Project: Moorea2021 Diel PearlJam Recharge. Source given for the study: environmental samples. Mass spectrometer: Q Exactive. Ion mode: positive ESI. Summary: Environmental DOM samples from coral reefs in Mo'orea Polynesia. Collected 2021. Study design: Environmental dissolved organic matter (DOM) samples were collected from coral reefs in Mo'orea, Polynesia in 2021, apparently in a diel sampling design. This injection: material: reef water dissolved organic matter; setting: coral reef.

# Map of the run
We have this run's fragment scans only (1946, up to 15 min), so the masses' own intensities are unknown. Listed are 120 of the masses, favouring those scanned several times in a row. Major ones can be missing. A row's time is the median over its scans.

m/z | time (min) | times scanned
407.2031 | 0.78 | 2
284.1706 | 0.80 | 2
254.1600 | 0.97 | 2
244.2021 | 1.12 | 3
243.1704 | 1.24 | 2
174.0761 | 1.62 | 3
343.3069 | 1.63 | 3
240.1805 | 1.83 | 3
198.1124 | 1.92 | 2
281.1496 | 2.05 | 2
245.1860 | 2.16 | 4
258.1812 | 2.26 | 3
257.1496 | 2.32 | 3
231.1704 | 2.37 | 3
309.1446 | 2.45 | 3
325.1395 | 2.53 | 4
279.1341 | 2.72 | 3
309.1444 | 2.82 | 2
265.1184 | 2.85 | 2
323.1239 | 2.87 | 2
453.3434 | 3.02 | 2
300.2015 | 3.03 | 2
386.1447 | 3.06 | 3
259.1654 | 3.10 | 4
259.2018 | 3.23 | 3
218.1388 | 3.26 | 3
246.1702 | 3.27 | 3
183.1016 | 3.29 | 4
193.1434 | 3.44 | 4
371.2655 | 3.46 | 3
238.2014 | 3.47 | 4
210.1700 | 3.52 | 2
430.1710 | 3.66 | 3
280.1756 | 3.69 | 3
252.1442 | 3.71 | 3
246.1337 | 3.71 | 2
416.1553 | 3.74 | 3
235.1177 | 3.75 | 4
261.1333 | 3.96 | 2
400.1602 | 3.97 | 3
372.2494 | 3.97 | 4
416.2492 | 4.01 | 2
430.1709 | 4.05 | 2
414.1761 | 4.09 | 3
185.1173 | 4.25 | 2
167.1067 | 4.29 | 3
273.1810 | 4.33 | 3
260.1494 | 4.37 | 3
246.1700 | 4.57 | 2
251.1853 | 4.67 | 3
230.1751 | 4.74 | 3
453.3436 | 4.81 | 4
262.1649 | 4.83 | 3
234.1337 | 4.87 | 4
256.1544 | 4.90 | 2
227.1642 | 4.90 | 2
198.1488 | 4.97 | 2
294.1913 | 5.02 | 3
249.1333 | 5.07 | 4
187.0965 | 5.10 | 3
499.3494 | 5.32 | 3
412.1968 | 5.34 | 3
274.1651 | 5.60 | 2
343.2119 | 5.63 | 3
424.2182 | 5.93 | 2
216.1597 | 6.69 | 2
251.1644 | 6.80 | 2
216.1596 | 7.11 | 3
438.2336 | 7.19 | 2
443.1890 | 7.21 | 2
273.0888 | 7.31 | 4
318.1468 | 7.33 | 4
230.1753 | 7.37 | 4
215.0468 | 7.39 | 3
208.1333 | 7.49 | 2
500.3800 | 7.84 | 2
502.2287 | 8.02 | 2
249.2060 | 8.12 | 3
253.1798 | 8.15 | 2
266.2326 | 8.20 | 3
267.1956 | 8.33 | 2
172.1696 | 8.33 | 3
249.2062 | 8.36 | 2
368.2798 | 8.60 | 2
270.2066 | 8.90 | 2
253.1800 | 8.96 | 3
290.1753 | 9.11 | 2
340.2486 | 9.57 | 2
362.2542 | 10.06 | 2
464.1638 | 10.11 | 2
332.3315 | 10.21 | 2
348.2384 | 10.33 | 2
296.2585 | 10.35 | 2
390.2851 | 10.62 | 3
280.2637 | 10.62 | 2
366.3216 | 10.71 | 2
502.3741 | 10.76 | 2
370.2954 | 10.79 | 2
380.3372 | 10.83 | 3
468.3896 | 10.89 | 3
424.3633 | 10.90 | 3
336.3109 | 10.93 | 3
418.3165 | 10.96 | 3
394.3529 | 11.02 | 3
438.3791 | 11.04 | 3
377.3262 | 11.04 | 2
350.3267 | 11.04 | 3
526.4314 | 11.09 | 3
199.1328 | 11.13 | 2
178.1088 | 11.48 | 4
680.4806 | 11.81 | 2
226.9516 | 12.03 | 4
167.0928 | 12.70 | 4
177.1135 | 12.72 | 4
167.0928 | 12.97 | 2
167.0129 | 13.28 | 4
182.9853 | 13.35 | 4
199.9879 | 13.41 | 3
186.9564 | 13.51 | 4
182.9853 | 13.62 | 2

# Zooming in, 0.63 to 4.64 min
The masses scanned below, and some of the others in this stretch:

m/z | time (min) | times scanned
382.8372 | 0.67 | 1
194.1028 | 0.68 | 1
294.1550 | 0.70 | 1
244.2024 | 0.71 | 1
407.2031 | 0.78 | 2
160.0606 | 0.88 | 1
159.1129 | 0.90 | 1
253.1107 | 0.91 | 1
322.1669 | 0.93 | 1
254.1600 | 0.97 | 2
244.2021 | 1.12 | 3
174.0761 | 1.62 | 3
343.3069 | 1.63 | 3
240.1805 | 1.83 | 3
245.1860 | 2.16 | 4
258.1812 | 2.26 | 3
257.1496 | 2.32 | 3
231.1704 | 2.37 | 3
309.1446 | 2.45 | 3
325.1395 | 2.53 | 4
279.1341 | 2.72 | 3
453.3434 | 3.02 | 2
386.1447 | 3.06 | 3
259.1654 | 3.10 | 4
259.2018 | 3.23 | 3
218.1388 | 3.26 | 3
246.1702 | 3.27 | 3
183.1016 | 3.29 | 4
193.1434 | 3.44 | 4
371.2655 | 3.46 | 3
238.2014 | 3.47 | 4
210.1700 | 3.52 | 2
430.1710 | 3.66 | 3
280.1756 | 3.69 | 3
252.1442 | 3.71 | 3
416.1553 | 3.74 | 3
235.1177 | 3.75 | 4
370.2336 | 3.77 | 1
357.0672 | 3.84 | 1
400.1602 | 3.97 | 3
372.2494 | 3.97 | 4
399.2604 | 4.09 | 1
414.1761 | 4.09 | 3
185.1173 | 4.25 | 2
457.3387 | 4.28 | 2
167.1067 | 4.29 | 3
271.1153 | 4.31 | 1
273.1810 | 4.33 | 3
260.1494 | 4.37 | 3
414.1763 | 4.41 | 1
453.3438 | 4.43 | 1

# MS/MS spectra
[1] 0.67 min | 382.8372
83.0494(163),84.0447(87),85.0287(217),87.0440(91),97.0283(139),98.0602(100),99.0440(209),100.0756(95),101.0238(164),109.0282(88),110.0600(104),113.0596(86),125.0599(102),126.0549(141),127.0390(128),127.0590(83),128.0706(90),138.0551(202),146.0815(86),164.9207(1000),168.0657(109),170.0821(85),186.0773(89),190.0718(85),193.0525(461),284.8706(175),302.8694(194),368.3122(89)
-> Likely inorganic or metal-containing ion. This scan alone may not settle the call.

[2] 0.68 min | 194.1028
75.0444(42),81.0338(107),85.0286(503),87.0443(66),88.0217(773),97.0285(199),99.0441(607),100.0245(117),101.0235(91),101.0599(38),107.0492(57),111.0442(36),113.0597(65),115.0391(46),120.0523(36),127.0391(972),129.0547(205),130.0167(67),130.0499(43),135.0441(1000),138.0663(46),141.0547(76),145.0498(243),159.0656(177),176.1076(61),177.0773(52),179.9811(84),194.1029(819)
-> Tentative composition C7H16NO5+.
Peak formulas, by exact mass: 75.0444 C3H7O2+ loss of C4H9NO3; 81.0338 C5H5O+; 85.0286 C4H5O2+; 87.0443 C4H7O2+ loss of C3H9NO3; 97.0285 C5H5O2+; 99.0441 C5H7O2+; 101.0235 C4H5O3+; 113.0597 C6H9O2+; 115.0391 C5H7O3+; 127.0391 C6H7O3+; 129.0547 C6H9O3+; 141.0547 C7H9O3+ loss of 2 H2O + NH3; 145.0498 C6H9O4+; 159.0656 C7H11O4+ loss of H2O + NH3; 194.1029 C7H16NO5+ precursor
Chance of each structure for C7H12O5 [M+NH4]+: 4-methoxy-6,8-dioxabicyclo[3.2.1]octane-2,3-diol, COC1C2OCC(O2)C(O)C1O (0.26); 2-methoxy-6,8-dioxabicyclo[3.2.1]octane-3,4-diol, COC1C2COC(O2)C(O)C1O (0.11); 3-methoxy-6,8-dioxabicyclo[3.2.1]octane-2,4-diol, COC1C(O)C2COC(O2)C1O (0.07); other (0.56)

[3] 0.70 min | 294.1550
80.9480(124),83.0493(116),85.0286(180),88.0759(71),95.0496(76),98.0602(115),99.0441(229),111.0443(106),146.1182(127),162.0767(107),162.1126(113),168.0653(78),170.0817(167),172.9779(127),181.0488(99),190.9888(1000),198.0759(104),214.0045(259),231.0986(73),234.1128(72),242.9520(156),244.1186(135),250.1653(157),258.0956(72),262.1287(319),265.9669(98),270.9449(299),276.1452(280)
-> Tentative composition C12H24NO7+. This scan alone may not settle the call.

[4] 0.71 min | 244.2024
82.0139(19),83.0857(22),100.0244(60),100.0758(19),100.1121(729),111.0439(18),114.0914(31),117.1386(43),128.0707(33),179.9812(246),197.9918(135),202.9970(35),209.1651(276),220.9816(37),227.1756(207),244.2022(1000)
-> Likely formula C12H25N3O2 ([M+H]+, ion C12H26N3O2+).
Peak formulas, by exact mass: 100.1121 C6H14N+ loss of C6H12N2O2; 114.0914 C6H12NO+ loss of C6H14N2O; 117.1386 C6H17N2+ loss of C6H9NO2; 128.0707 C6H10NO2+ loss of C6H16N2; 209.1651 C12H21N2O+ loss of H2O + NH3; 227.1756 C12H23N2O2+ loss of NH3; 244.2022 C12H26N3O2+ precursor
Chance of each structure for C12H25N3O2 [M+H]+: N'-(6-aminohexyl)hexanediamide, NCCCCCCNC(=O)CCCCC(N)=O (0.27); other (0.73)

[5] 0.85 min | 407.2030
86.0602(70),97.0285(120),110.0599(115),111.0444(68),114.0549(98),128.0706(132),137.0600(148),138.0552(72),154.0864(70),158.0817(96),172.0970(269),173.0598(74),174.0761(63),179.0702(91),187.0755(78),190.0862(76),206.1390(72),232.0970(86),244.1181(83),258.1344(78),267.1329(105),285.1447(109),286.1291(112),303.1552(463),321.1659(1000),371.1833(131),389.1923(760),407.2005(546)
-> Tentative composition C17H31N2O9+. This scan alone may not settle the call.
Peak formulas, by exact mass: 86.0602 C4H8NO+; 97.0285 C5H5O2+; 110.0599 C6H8NO+; 111.0444 C6H7O2+; 114.0549 C5H8NO2+; 128.0706 C6H10NO2+; 137.0600 C8H9O2+; 138.0552 C7H8NO2+; 154.0864 C8H12NO2+; 158.0817 C7H12NO3+; 172.0970 C8H14NO3+; 173.0598 C11H9O2+; 174.0761 C7H12NO4+; 179.0702 C10H11O3+; 187.0755 C12H11O2+; 190.0862 C11H12NO2+; 206.1390 C9H20NO4+; 244.1181 C11H18NO5+ loss of C6H13NO4; 258.1344 C12H20NO5+ loss of C5H11NO4; 285.1447 C13H21N2O5+ loss of C4H10O4; 286.1291 C13H20NO6+ loss of C4H11NO3; 303.1552 C13H23N2O6+ loss of C4H8O3; 321.1659 C13H25N2O7+ loss of C4H6O2; 389.1923 C17H29N2O8+ loss of H2O; 407.2005 C17H31N2O9+ precursor

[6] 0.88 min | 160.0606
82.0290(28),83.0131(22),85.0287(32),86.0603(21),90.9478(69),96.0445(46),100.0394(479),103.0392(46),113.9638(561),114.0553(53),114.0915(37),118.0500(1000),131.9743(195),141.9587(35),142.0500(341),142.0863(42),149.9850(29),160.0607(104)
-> Likely formula C6H9NO4 ([M+H]+, ion C6H10NO4+).
Peak formulas, by exact mass: 96.0445 C5H6NO+ loss of CH2O2 + H2O; 100.0394 C4H6NO2+ loss of C2H4O2; 103.0392 C4H7O3+ loss of C2H3NO; 114.0553 C5H8NO2+ loss of CH2O2; 118.0500 C4H8NO3+ loss of C2H2O; 142.0500 C6H8NO3+ loss of H2O; 160.0607 C6H10NO4+ precursor

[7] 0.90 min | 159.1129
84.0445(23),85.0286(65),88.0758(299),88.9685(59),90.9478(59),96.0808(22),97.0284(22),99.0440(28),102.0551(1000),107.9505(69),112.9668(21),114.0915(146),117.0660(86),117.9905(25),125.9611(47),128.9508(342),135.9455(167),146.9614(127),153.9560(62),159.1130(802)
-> Tentative composition C7H15N2O2+.
Peak formulas, by exact mass: 85.0286 C4H5O2+ loss of C3H10N2; 88.0758 C4H10NO+ loss of C3H5NO; 102.0551 C4H8NO2+ loss of C3H7N; 114.0915 C6H12NO+ loss of CH3NO; 117.0660 C4H9N2O2+ loss of C3H6; 159.1130 C7H15N2O2+ precursor
Chance of each structure for C7H14N2O2 [M+H]+: 2-amino-4-(prop-2-enylamino)butanoic acid, C=CCNCCC(N)C(=O)O (0.10); other (0.90)

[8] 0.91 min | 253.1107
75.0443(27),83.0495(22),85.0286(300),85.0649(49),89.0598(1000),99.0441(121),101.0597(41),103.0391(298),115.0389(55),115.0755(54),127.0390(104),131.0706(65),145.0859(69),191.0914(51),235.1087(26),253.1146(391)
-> Ranked ion formulas (unconfirmed): C10H21O5S+ 0.53. The first would be C10H20O5S as [M+H]+. Assuming C10H21O5S+: fragments: 191.0914 C8H15O5+, 145.0859 C7H13O3+, 131.0706 C6H11O3+, 127.0390 C6H7O3+, 115.0755 C6H11O2+, 115.0389 C5H7O3+, 103.0391 C4H7O3+, 101.0597 C5H9O2+, 99.0441 C5H7O2+, 89.0598 C4H9O2+, 85.0649 C5H9O+, 85.0286 C4H5O2+. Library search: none.

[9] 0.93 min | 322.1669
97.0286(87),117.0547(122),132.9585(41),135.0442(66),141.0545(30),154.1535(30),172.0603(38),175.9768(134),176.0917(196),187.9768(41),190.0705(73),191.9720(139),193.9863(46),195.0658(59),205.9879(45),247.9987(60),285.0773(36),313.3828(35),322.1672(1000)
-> Low-mass fragments fit 117.0547 C5H9O3+, 97.0286 C5H5O2+. Formula: undetermined. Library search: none.

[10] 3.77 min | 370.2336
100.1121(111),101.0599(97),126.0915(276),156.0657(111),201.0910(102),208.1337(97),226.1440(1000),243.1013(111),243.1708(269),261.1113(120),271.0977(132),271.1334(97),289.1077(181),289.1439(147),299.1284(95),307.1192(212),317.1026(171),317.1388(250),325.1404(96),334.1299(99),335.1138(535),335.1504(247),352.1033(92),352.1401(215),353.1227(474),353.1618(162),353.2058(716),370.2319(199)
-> Tentative composition C18H32N3O5+. Another ion of the same compound would help confirm this.

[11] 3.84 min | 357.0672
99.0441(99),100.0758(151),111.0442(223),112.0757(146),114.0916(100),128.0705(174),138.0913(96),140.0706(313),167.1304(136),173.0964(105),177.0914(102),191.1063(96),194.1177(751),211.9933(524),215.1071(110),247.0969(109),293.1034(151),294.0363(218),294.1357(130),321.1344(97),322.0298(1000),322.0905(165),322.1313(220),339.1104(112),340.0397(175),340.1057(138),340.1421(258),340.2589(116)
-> Losses from the precursor: NH3 to 340.0397, H2O + NH3 to 322.0298. Ranked ion formulas (unconfirmed): C14H18N2O5PS+ 0.71; C15H18ClN2O4S+ 0.17. The first would be C14H17N2O5PS as [M+H]+. Assuming C14H18N2O5PS+: assigned ions: 340.0397 C14H15NO5PS+, 322.0298 C14H13NO4PS+, 194.1177 C11H16NO2+, 191.1063 C12H15O2+, 177.0914 C11H13O2+, 173.0964 C12H13O+, 140.0706 C7H10NO2+, 138.0913 C8H12NO+, 128.0705 C6H10NO2+, 114.0916 C6H12NO+, 112.0757 C6H10NO+, 111.0442 C6H7O2+, 100.0758 C5H10NO+, 99.0441 C5H7O2+. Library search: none.

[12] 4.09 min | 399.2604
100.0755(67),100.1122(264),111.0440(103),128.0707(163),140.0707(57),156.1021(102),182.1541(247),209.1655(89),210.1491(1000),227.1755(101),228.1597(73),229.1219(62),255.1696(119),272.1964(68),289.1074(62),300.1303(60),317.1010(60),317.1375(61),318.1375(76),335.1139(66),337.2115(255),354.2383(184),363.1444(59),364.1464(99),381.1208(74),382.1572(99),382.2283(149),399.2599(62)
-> Likely formula C19H34N4O5 ([M+H]+, ion C19H35N4O5+).
Peak formulas, by exact mass: 100.0755 C5H10NO+; 100.1122 C6H14N+; 111.0440 C6H7O2+; 128.0707 C6H10NO2+; 140.0707 C7H10NO2+; 156.1021 C8H14NO2+; 182.1541 C11H20NO+; 209.1655 C12H21N2O+ loss of C7H14N2O4; 210.1491 C12H20NO2+ loss of C7H15N3O3; 227.1755 C12H23N2O2+ loss of C7H12N2O3; 228.1597 C12H22NO3+ loss of C7H13N3O2; 255.1696 C13H23N2O3+ loss of C6H12N2O2; 272.1964 C13H26N3O3+ loss of C6H9NO2; 354.2383 C18H32N3O4+ loss of CH3NO; 399.2599 C19H35N4O5+ precursor

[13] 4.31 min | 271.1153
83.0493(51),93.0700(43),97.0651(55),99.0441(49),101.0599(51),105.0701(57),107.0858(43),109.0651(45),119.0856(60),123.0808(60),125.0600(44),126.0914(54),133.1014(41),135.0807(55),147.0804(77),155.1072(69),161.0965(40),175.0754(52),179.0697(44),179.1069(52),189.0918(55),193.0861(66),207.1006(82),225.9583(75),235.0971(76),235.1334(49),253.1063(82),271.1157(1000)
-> The ion is C11H20NaO6+. Likely class: Hydroxy acids and derivatives. Another ion of the same compound would help confirm this.
Peak formulas, by exact mass: 83.0493 C5H7O+ loss of C6H13NaO5; 93.0700 C7H9+; 97.0651 C6H9O+ loss of C5H11NaO5; 99.0441 C5H7O2+ loss of C6H13NaO4; 101.0599 C5H9O2+ loss of C6H11NaO4; 105.0701 C8H9+; 107.0858 C8H11+; 109.0651 C7H9O+; 119.0856 C9H11+; 123.0808 C8H11O+; 125.0600 C7H9O2+; 133.1014 C10H13+; 135.0807 C9H11O+; 147.0804 C10H11O+; 155.1072 C9H15O2+ loss of C2H5NaO4; 175.0754 C11H11O2+; 179.0697 C10H11O3+; 179.1069 C11H15O2+; 193.0861 C11H13O3+; 271.1157 C11H20NaO6+ precursor

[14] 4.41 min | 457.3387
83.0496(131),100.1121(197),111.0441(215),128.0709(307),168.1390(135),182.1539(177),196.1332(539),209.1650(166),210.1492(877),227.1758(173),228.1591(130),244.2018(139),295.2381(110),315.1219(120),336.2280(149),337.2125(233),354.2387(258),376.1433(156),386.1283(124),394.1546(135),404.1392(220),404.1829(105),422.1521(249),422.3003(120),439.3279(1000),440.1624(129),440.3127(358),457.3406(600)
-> Likely formula C23H44N4O5 ([M+H]+, ion C23H45N4O5+).
Peak formulas, by exact mass: 83.0496 C5H7O+; 100.1121 C6H14N+; 111.0441 C6H7O2+; 128.0709 C6H10NO2+; 168.1390 C10H18NO+; 182.1539 C11H20NO+; 196.1332 C11H18NO2+; 209.1650 C12H21N2O+; 210.1492 C12H20NO2+; 227.1758 C12H23N2O2+; 228.1591 C12H22NO3+; 244.2018 C12H26N3O2+; 295.2381 C17H31N2O2+ loss of C6H14N2O3; 354.2387 C18H32N3O4+ loss of C5H13NO; 439.3279 C23H43N4O4+ loss of H2O; 440.3127 C23H42N3O5+ loss of NH3; 457.3406 C23H45N4O5+ precursor

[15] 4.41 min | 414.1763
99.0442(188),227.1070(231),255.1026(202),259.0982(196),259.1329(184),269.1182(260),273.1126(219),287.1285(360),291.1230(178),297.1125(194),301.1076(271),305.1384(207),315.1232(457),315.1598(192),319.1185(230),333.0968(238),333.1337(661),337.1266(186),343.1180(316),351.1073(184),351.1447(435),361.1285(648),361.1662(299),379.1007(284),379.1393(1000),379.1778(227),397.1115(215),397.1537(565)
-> Likely formula C19H24O9 ([M+NH4]+, ion C19H28NO9+).
Peak formulas, by exact mass: 99.0442 C5H7O2+; 227.1070 C15H15O2+; 255.1026 C16H15O3+; 259.1329 C16H19O3+ loss of C3H9NO6; 269.1182 C17H17O3+; 273.1126 C16H17O4+; 287.1285 C17H19O4+; 291.1230 C16H19O5+ loss of C3H9NO4; 297.1125 C18H17O4+; 301.1076 C17H17O5+; 305.1384 C17H21O5+ loss of C2H7NO4; 315.1232 C18H19O5+; 319.1185 C17H19O6+; 333.0968 C17H17O7+; 333.1337 C18H21O6+; 343.1180 C19H19O6+; 351.1073 C17H19O8+; 351.1447 C18H23O7+ loss of CH5NO2; 361.1285 C19H21O7+ loss of 2 H2O + NH3; 379.1393 C19H23O8+ loss of H2O + NH3

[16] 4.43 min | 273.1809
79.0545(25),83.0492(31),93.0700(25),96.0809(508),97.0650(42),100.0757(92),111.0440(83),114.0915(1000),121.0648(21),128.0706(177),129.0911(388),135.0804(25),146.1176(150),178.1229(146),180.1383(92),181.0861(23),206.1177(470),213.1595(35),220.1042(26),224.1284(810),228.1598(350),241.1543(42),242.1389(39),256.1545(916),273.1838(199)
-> Likely formula C13H24N2O4 ([M+H]+, ion C13H25N2O4+). Likely class: Fatty Acyls.
Peak formulas, by exact mass: 96.0809 C6H10N+ loss of C7H15NO4; 97.0650 C6H9O+ loss of C7H16N2O3; 100.0757 C5H10NO+ loss of C8H15NO3; 111.0440 C6H7O2+ loss of C7H18N2O2; 114.0915 C6H12NO+ loss of C7H13NO3; 128.0706 C6H10NO2+ loss of C7H15NO2; 129.0911 C7H13O2+ loss of C6H12N2O2; 146.1176 C7H16NO2+ loss of C6H9NO2; 178.1229 C11H16NO+; 180.1383 C11H18NO+ loss of C2H7NO3; 206.1177 C12H16NO2+; 224.1284 C12H18NO3+; 228.1598 C12H22NO3+ loss of CH3NO; 241.1543 C12H21N2O3+ loss of CH4O; 256.1545 C13H22NO4+ loss of NH3; 273.1838 C13H25N2O4+ precursor
Chance of each structure for C13H24N2O4 [M+H]+: COC(=O)CCCCCNC(=O)CCCCC(N)=O (in silico) (0.19); other (0.81)

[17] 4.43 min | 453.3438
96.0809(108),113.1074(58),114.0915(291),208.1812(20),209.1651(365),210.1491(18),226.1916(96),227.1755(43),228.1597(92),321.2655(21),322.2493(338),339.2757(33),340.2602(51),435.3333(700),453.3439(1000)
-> The ion is C24H45N4O4+. Likely class: Lactams.
Peak formulas, by exact mass: 96.0809 C6H10N+; 113.1074 C6H13N2+; 114.0915 C6H12NO+; 209.1651 C12H21N2O+; 226.1916 C12H24N3O+; 227.1755 C12H23N2O2+; 228.1597 C12H22NO3+; 322.2493 C18H32N3O2+ loss of C6H13NO2; 339.2757 C18H35N4O2+ loss of C6H10O2; 340.2602 C18H34N3O3+ loss of C6H11NO; 435.3333 C24H43N4O3+ loss of H2O; 453.3439 C24H45N4O4+ precursor

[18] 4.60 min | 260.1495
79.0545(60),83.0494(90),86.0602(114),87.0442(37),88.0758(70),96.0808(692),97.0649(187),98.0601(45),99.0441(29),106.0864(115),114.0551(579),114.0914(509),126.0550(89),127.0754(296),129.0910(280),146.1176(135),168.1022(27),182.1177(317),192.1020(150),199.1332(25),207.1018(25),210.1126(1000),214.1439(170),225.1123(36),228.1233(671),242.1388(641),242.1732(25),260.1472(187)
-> Likely formula C12H21NO5 ([M+H]+, ion C12H22NO5+). Likely class: Fatty Acyls.
Peak formulas, by exact mass: 79.0545 C6H7+ loss of C6H15NO5; 83.0494 C5H7O+ loss of C7H15NO4; 86.0602 C4H8NO+ loss of C8H14O4; 88.0758 C4H10NO+ loss of C8H12O4; 96.0808 C6H10N+ loss of C6H12O5; 97.0649 C6H9O+ loss of C6H13NO4; 98.0601 C5H8NO+ loss of C7H14O4; 106.0864 C4H12NO2+ loss of C8H10O3; 114.0551 C5H8NO2+ loss of C7H14O3; 114.0914 C6H12NO+ loss of C6H10O4; 126.0550 C6H8NO2+ loss of C6H14O3; 127.0754 C7H11O2+ loss of C5H11NO3; 129.0910 C7H13O2+ loss of C5H9NO3; 146.1176 C7H16NO2+ loss of C5H6O3; 182.1177 C10H16NO2+ loss of C2H6O3; 192.1020 C11H14NO2+; 210.1126 C11H16NO3+; 214.1439 C11H20NO3+ loss of CH2O2; 228.1233 C11H18NO4+ loss of CH4O; 242.1388 C12H20NO4+ loss of H2O; 260.1472 C12H22NO5+ precursor

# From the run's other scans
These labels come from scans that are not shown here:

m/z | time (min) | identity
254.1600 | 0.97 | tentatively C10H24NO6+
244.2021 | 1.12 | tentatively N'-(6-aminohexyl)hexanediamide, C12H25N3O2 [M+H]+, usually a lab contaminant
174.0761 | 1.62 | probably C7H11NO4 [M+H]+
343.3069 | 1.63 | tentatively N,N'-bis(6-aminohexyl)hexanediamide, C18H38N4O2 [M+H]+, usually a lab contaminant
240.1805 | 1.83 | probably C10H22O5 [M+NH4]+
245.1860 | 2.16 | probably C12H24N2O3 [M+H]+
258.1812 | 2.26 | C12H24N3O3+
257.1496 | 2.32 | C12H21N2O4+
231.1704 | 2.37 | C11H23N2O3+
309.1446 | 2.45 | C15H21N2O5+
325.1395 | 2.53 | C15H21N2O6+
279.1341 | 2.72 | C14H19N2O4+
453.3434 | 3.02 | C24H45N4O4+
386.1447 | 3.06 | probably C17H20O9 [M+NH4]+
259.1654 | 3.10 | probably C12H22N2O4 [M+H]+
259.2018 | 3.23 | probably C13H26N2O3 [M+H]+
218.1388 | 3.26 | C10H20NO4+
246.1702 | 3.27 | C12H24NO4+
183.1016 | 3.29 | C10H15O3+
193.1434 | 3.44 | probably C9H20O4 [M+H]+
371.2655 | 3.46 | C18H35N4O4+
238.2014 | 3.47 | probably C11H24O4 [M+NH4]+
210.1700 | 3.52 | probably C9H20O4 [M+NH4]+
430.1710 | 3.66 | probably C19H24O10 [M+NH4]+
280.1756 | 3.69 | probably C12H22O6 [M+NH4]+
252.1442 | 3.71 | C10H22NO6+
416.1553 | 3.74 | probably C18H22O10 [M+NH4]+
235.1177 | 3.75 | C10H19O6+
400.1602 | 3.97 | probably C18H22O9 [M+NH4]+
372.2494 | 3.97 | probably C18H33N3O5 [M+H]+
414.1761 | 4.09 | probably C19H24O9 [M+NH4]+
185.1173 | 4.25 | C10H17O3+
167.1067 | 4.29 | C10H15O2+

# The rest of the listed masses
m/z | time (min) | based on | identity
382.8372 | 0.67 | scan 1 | probably an inorganic or metal-containing ion
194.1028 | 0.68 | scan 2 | tentatively C7H16NO5+
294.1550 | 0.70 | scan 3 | tentatively C12H24NO7+
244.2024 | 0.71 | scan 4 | probably C12H25N3O2 [M+H]+
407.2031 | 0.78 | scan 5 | tentatively C17H31N2O9+
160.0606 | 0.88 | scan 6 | probably C6H9NO4 [M+H]+
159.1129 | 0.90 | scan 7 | tentatively C7H15N2O2+
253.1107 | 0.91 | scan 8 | unlabelled
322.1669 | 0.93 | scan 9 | unlabelled
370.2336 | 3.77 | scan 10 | tentatively C18H32N3O5+
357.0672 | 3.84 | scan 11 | unlabelled
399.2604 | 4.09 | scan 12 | probably C19H34N4O5 [M+H]+
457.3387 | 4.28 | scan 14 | probably C23H44N4O5 [M+H]+
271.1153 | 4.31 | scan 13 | probably C11H20NaO6+
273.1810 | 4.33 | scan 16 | probably C13H24N2O4 [M+H]+
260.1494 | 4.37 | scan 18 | probably C12H21NO5 [M+H]+
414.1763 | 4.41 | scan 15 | probably C19H24O9 [M+NH4]+
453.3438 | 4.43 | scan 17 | C24H45N4O4+